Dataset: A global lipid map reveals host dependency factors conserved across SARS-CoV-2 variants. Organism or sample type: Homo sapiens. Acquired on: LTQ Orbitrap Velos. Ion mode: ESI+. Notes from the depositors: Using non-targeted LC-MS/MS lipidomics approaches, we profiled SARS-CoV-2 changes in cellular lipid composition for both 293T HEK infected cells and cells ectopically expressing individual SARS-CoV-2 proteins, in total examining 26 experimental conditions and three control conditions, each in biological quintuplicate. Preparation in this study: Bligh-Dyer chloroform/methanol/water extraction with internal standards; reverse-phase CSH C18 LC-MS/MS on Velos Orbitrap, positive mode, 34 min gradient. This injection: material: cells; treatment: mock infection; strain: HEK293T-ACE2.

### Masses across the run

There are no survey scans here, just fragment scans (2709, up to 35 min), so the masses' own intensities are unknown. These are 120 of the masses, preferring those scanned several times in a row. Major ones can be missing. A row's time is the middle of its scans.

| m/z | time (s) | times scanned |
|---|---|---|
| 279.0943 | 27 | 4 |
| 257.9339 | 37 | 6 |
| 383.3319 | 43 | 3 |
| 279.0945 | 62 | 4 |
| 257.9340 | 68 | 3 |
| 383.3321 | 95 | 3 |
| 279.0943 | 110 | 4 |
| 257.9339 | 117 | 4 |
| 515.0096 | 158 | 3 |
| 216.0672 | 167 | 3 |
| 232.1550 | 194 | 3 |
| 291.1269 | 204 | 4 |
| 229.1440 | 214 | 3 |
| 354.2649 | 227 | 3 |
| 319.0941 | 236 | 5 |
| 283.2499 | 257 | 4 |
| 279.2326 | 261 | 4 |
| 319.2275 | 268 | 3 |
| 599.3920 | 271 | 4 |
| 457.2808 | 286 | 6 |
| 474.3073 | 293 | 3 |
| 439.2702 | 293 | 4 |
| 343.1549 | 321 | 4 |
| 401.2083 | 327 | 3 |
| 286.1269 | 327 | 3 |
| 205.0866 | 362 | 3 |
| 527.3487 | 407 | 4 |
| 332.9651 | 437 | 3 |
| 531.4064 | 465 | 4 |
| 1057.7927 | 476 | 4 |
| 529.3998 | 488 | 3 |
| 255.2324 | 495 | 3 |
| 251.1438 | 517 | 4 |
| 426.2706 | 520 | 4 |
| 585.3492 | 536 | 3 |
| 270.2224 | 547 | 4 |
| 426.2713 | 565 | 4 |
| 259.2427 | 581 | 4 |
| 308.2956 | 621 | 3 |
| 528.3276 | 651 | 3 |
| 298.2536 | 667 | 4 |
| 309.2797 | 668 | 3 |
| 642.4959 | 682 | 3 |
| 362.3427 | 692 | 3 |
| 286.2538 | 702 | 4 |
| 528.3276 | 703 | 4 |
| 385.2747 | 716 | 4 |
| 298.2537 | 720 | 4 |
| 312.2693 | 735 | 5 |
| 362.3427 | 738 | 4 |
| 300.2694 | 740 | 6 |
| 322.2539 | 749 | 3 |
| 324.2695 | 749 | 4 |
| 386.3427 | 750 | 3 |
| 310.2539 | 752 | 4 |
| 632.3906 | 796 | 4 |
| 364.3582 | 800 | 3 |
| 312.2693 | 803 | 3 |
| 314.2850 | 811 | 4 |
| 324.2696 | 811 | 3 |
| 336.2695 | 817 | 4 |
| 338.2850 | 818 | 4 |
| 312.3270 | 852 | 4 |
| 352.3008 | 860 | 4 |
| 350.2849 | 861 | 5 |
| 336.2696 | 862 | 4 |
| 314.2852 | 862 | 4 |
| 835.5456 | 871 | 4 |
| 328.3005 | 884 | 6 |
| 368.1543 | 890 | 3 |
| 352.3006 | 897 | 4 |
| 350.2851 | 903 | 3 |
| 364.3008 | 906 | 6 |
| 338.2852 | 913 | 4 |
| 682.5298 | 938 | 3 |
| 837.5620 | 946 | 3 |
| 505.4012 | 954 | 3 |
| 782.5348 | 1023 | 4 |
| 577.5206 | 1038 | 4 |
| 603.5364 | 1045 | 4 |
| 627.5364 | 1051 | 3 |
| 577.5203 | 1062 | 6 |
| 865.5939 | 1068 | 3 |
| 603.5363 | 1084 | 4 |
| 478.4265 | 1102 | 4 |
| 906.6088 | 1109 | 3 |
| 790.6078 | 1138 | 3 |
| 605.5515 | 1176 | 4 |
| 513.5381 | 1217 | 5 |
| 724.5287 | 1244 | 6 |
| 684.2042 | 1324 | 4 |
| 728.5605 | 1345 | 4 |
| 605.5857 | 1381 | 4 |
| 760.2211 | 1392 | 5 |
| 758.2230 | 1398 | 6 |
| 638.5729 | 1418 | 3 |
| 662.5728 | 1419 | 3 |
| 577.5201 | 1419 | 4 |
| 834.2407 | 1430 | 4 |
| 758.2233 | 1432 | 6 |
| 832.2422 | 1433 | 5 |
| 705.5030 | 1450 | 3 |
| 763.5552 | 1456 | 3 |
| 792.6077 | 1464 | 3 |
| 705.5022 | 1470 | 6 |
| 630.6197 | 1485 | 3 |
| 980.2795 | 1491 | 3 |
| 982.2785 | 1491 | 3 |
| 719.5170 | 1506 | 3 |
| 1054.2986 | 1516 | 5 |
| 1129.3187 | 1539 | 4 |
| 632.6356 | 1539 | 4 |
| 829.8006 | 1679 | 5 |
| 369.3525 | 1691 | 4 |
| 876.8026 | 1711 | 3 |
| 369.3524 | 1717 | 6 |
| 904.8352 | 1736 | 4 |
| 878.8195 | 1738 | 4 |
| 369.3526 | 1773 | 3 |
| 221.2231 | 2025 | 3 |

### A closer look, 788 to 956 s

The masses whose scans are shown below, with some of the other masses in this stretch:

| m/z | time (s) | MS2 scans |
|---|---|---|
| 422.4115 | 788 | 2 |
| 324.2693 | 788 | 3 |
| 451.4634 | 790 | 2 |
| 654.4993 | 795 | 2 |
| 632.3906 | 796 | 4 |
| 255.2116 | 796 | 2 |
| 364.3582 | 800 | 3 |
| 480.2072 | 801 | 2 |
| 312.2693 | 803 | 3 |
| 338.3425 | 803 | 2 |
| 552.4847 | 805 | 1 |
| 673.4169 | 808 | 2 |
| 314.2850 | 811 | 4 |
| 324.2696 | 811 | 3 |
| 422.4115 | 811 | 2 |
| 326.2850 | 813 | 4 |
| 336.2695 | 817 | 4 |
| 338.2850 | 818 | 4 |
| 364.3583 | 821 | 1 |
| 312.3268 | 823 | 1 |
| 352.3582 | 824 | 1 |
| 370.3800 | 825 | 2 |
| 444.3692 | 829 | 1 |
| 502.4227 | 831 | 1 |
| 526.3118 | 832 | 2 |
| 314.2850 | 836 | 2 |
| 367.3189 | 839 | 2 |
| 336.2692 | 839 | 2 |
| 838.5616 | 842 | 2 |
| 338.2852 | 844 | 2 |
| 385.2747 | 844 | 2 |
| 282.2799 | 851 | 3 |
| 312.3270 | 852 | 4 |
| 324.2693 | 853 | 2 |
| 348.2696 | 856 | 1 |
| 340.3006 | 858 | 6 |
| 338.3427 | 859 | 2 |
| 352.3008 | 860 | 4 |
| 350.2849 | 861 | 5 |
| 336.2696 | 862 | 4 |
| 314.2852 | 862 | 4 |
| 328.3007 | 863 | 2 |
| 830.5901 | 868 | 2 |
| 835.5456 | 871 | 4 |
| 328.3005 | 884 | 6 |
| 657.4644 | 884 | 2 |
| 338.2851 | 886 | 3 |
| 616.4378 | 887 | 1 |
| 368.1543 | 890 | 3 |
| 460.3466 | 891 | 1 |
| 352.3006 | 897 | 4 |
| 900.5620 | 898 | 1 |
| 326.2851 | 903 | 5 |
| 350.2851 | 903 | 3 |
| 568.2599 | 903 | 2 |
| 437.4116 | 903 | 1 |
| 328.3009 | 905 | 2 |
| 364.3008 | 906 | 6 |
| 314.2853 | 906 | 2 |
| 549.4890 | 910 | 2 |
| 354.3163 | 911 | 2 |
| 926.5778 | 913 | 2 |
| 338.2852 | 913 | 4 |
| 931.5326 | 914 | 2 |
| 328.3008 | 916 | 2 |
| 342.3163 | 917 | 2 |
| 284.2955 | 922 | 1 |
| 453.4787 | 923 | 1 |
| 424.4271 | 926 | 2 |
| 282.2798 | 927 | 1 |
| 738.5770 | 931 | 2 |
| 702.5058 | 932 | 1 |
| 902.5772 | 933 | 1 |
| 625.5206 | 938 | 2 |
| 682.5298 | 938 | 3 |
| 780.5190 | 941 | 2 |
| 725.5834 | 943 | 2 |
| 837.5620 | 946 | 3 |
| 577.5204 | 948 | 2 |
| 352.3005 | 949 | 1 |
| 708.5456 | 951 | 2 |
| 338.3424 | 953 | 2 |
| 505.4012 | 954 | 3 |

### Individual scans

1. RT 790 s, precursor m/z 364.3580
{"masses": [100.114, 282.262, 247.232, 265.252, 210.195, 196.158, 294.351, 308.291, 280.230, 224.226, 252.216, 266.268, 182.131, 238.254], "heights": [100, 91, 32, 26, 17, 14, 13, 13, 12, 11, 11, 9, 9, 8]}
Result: Ion formula probably C24H46NO+. A better scan would help confirm this. Some main peaks are unassigned, so the spectrum may be mixed.

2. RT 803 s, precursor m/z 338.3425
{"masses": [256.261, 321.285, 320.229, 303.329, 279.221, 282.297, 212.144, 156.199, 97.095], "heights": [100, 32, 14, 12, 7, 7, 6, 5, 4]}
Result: Ion formula C22H44NO+; adduct and structure open. A better scan would help confirm this.

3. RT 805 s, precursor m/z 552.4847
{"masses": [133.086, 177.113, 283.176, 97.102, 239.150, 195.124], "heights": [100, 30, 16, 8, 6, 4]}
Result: Tentatively CCCCCCCCCCCCCCCCCCOCCOCCOCCOCCOCCOCCO or a related isomer (C30H62O7, [M+NH4]+). Confidence 0.56.
Fragment ions:
  97.102 = C7H13+
  239.150 = C10H23O6+
  283.176 = C12H27O7+

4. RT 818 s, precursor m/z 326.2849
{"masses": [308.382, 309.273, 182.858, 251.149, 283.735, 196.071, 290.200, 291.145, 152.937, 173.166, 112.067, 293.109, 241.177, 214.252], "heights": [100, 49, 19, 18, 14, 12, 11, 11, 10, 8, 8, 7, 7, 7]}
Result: Ion formula probably C23H36N+. A better scan would help confirm this. Some main peaks are unassigned, so the spectrum may be mixed.

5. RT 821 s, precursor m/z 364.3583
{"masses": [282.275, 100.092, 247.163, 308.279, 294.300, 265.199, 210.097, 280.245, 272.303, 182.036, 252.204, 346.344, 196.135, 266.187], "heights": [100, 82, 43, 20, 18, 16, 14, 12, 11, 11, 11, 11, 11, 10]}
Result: Ion formula C24H46NO+; adduct and structure open. A better scan would help confirm this. Some main peaks are unassigned, so the spectrum may be mixed.

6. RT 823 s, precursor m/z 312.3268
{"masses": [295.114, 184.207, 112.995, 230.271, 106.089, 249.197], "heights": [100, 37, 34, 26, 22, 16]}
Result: Ion formula probably C20H42NO+. A better scan would help confirm this. Some main peaks are unassigned, so the spectrum may be mixed.

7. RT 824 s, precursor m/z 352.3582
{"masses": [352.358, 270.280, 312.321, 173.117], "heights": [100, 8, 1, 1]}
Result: Ion formula C23H46NO+; adduct and structure open. Confidence 0.97.
Fragment ions:
  270.280 = C17H36NO+ (loss of C6H10)
  352.358 = C23H46NO+ precursor
Ranked candidates for C23H45NO [M+H]+:
  N-cyclohexylheptadecanamide, CCCCCCCCCCCCCCCCC(=O)NC1CCCCC1: 12%
  none of these: 88%

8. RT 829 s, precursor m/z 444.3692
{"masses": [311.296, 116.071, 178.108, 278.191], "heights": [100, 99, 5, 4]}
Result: Ion C25H50NO5+, likely [M+H]+ of C25H49NO5; structure open. Confidence 0.96.
Fragment ions:
  116.071 = C5H10NO2+
  178.108 = C7H16NO4+
  311.296 = C20H39O2+

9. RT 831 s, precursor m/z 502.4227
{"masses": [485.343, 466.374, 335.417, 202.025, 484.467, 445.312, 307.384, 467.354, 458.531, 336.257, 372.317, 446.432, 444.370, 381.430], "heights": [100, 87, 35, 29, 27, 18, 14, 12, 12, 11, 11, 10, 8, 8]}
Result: Ion formula probably C30H57NNaO3+. Another ion of the same compound would help confirm this. Some main peaks are unassigned, so the spectrum may be mixed.

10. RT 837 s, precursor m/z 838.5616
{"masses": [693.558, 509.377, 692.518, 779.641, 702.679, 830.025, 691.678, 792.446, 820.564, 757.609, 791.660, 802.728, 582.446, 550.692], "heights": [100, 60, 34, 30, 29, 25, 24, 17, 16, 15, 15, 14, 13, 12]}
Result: Ion formula probably C46H81NO10P+. A better scan would help confirm this.

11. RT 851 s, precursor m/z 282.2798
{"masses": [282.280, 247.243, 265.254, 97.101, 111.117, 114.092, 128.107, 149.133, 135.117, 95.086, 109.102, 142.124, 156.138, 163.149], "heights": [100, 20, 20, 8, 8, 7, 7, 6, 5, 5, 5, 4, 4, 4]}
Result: A weak lead: FA 18:1 amide, C18H35NO, [M+H]+. Confidence 0.61.
Fragment ions:
  95.086 = C7H11+
  97.101 = C7H13+
  109.102 = C8H13+
  111.117 = C8H15+
  114.092 = C6H12NO+
  128.107 = C7H14NO+
  135.117 = C10H15+
  142.124 = C8H16NO+
  149.133 = C11H17+
  156.138 = C9H18NO+
  247.243 = C18H31+ (loss of H2O + NH3)
  265.254 = C18H33O+ (loss of NH3)
  282.280 = C18H36NO+ precursor

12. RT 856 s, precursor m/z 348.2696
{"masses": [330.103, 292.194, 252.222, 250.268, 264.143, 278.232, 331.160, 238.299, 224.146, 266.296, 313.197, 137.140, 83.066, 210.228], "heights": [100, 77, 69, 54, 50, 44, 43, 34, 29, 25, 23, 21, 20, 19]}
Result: Ion formula C25H34N+; adduct and structure open. A better scan would help confirm this. Some main peaks are unassigned, so the spectrum may be mixed.

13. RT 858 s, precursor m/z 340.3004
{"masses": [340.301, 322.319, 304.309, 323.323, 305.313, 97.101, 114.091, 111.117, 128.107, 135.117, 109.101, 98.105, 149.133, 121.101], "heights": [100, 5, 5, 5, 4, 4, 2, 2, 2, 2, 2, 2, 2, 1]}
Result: Ion formula probably C24H38N+. A better scan would help confirm this.

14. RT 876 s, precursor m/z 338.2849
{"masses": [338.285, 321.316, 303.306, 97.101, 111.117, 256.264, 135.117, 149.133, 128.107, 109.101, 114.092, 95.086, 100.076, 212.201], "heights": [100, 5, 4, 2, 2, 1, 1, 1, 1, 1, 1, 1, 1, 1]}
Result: By mass alone: 149.133 C11H17+, 135.117 C10H15+, 128.107 C7H14NO+, 114.092 C6H12NO+, 111.117 C8H15+, 109.101 C8H13+, 100.076 C5H10NO+, 97.101 C7H13+, 95.086 C7H11+.

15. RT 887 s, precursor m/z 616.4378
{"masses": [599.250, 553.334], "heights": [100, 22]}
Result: Ion formula C40H58NO4+; adduct and structure open. A better scan would help confirm this. Some main peaks are unassigned, so the spectrum may be mixed.

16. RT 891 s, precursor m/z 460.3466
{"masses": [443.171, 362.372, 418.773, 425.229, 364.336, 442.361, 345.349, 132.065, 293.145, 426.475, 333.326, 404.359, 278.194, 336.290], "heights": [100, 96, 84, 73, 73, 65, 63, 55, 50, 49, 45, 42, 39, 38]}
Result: Ion formula probably C25H50NO4S+. Some main peaks are unassigned, so the spectrum may be mixed.

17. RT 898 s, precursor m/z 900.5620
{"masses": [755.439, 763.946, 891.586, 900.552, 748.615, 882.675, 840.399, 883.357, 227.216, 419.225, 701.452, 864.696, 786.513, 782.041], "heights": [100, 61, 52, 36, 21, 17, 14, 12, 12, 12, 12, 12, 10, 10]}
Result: Ion formula probably C47H83NO13P+. Another ion of the same compound would help confirm this.

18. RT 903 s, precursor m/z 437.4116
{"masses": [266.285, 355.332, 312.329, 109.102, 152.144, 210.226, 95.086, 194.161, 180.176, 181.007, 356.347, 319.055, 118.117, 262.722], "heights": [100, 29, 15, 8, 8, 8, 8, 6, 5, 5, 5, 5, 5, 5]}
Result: Ion formula probably C27H53N2O2+. A better scan would help confirm this. Confidence 0.70.
Fragment ions:
  95.086 = C7H11+
  109.102 = C8H13+
  152.144 = C10H18N+
  180.176 = C12H22N+
  266.285 = C18H36N+
  355.332 = C21H43N2O2+ (loss of C6H10)

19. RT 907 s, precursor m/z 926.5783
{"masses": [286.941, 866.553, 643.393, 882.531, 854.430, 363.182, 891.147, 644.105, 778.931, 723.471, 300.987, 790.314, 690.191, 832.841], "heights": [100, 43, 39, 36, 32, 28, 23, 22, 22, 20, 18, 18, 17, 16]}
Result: Ion formula probably C49H85NO13P+.

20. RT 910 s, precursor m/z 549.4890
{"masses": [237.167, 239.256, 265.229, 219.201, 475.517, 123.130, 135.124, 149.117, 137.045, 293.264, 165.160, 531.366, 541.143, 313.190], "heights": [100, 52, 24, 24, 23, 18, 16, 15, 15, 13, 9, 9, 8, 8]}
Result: Ion formula C35H65O4+; adduct and structure open. A better scan would help confirm this. Some main peaks are unassigned, so the spectrum may be mixed.

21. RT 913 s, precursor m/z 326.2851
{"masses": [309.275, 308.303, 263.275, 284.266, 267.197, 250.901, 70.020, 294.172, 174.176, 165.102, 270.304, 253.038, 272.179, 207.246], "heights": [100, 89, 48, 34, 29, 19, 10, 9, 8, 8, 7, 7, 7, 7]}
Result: Unassigned.

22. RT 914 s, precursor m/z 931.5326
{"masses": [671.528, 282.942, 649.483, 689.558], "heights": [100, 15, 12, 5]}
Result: Ion C49H81NaO13P+, likely [M+Na]+ of C49H81O13P; structure open. Confidence 0.91. Class: Glycerophospholipids. A better scan would help confirm this.
Fragment ions:
  671.528 = C42H71O6+
  689.558 = C39H77O9+

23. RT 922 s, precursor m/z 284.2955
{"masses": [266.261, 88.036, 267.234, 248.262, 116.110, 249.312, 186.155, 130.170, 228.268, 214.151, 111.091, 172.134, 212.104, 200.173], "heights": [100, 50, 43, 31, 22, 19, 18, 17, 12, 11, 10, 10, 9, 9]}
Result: Ion formula C18H38NO+; adduct and structure open. Some main peaks are unassigned, so the spectrum may be mixed.

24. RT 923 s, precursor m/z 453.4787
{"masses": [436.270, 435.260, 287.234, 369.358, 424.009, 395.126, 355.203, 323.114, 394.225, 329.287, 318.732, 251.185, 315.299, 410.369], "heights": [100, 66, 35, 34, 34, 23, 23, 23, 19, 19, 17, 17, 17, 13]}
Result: Ion formula probably C29H61N2O+. A better scan would help confirm this. Some main peaks are unassigned, so the spectrum may be mixed.

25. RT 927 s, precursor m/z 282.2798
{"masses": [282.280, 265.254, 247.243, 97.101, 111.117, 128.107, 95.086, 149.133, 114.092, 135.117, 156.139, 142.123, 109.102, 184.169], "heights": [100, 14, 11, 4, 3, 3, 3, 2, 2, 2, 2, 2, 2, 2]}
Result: A weak lead: FA 18:1 amide, C18H35NO, [M+H]+. Confidence 0.61.
Fragment ions:
  95.086 = C7H11+
  97.101 = C7H13+
  109.102 = C8H13+
  111.117 = C8H15+
  114.092 = C6H12NO+
  128.107 = C7H14NO+
  135.117 = C10H15+
  142.123 = C8H16NO+
  149.133 = C11H17+
  156.139 = C9H18NO+
  184.169 = C11H22NO+ (loss of C7H14)
  247.243 = C18H31+ (loss of H2O + NH3)
  265.254 = C18H33O+ (loss of NH3)
  282.280 = C18H36NO+ precursor

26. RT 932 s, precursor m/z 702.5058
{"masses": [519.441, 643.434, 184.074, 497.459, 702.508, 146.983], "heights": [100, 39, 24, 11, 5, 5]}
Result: A weak lead: PC O-28:0;O, C36H74NO8P, [M+Na]+. Confidence 0.51.
Fragment ions:
  146.983 = C2H5NaO4P+
  497.459 = C31H61O4+
  643.434 = C33H65NaO8P+ (loss of C3H9N)
  702.508 = C36H74NNaO8P+ precursor

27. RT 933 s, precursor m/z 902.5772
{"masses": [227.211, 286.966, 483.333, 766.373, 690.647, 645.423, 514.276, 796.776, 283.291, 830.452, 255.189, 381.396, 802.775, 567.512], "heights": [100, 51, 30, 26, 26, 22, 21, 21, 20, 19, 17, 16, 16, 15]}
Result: Ion formula probably C47H85NO13P+. A better scan would help confirm this. Some main peaks are unassigned, so the spectrum may be mixed.

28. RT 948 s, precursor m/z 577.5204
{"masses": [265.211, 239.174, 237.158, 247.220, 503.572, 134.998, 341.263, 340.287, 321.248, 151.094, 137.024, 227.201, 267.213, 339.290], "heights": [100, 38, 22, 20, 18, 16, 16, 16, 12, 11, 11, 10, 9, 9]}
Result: Ion formula probably C37H69O4+. Some main peaks are unassigned, so the spectrum may be mixed.

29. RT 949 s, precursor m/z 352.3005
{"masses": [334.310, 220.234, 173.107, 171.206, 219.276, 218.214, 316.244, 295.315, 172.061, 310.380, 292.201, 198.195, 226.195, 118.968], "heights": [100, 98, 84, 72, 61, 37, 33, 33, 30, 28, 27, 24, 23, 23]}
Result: Unknown.

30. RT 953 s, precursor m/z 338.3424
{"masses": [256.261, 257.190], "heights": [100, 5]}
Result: Ion formula C22H44NO+; adduct and structure open. A better scan would help confirm this. Some main peaks are unassigned, so the spectrum may be mixed.

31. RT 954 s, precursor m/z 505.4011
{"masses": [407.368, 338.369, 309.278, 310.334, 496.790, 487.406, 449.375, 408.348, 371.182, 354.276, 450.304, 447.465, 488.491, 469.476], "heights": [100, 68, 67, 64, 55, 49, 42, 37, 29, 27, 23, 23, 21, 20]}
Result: Ion formula probably C30H53N2O4+. A better scan would help confirm this.

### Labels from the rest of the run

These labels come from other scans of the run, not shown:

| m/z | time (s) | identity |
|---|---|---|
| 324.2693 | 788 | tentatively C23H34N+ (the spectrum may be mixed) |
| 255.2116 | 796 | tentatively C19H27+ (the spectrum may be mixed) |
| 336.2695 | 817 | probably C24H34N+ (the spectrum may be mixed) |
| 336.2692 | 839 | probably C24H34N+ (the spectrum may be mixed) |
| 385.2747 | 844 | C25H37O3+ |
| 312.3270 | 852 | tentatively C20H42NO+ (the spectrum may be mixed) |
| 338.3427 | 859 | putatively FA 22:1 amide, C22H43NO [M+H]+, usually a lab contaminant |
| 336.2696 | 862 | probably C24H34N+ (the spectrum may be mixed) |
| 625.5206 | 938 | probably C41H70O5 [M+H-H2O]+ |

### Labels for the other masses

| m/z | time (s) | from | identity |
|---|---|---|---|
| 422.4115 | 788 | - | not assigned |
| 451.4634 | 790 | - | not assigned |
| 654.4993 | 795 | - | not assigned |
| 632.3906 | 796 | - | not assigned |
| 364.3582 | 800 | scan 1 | tentatively C24H46NO+ (the spectrum may be mixed) |
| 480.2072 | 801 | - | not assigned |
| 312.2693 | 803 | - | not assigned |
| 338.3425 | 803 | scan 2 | probably C22H44NO+ |
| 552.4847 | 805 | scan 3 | tentatively CCCCCCCCCCCCCCCCCCOCCOCCOCCOCCOCCOCCO or an isomer, C30H62O7 [M+NH4]+, usually a lab contaminant |
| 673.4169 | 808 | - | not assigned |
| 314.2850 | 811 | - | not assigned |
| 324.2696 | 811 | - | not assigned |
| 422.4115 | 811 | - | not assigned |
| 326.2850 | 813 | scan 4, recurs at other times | tentatively C23H36N+ (the spectrum may be mixed) (perhaps background, or a peak's tail) |
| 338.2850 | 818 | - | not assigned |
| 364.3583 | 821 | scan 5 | probably C24H46NO+ (the spectrum may be mixed) |
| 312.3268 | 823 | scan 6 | tentatively C20H42NO+ (the spectrum may be mixed) |
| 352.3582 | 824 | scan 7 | C23H46NO+ |
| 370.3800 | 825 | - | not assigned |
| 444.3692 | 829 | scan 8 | probably C25H49NO5 [M+H]+ |
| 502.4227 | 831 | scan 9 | tentatively C30H57NNaO3+ (the spectrum may be mixed) |
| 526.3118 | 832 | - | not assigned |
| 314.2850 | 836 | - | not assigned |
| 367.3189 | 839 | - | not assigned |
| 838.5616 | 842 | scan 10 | tentatively C46H81NO10P+ |
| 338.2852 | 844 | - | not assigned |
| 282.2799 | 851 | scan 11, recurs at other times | tentatively FA 18:1 amide, C18H35NO [M+H]+, usually a lab contaminant (perhaps background, or a peak's tail) |
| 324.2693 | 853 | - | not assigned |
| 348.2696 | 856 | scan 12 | probably C25H34N+ (the spectrum may be mixed) |
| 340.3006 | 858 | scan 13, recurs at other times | tentatively C24H38N+ (perhaps background, or a peak's tail) |
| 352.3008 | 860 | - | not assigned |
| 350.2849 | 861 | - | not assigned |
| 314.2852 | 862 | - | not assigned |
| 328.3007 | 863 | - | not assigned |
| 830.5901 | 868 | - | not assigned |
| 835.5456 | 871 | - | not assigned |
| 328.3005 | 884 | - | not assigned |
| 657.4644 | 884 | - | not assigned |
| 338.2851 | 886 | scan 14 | not assigned |
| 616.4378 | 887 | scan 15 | probably C40H58NO4+ (the spectrum may be mixed) |
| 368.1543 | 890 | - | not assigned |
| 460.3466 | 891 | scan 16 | tentatively C25H50NO4S+ (the spectrum may be mixed) |
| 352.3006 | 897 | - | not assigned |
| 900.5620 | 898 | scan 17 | tentatively C47H83NO13P+ |
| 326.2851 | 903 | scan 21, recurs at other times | not assigned (perhaps background, or a peak's tail) |
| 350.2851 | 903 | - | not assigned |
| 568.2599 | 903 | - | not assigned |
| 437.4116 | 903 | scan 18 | tentatively C27H53N2O2+ |
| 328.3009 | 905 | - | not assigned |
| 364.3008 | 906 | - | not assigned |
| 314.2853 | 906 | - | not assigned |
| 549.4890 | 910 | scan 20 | probably C35H65O4+ (the spectrum may be mixed) |
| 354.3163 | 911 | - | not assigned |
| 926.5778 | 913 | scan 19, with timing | probably [M+NH4]+ of the molecule that gives 931.5326 (C49H81O13P) |
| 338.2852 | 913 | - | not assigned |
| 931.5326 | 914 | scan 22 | probably C49H81O13P [M+Na]+ |
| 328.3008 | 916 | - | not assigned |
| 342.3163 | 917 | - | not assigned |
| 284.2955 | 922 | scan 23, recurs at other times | probably C18H38NO+ (the spectrum may be mixed) (perhaps background, or a peak's tail) |
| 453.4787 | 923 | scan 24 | tentatively C29H61N2O+ (the spectrum may be mixed) |
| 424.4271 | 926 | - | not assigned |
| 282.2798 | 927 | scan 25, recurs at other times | tentatively FA 18:1 amide, C18H35NO [M+H]+, usually a lab contaminant (perhaps background, or a peak's tail) |
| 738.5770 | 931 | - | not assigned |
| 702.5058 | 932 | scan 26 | tentatively PC O-28:0;O, C36H74NO8P [M+Na]+ |
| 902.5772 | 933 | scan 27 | tentatively C47H85NO13P+ (the spectrum may be mixed) |
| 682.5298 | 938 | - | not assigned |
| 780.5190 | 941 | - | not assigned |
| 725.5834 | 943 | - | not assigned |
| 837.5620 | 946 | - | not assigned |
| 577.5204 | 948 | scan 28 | tentatively C37H69O4+ (the spectrum may be mixed) |
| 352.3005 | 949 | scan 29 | not assigned |
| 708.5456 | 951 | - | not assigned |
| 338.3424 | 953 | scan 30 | probably C22H44NO+ (the spectrum may be mixed) |
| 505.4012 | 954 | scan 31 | tentatively C30H53N2O4+ |

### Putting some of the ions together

- At 914 s, 2 masses probably come from one molecule, C49H81O13P: 931.5326 [M+Na]+ and 926.5778 [M+NH4]+.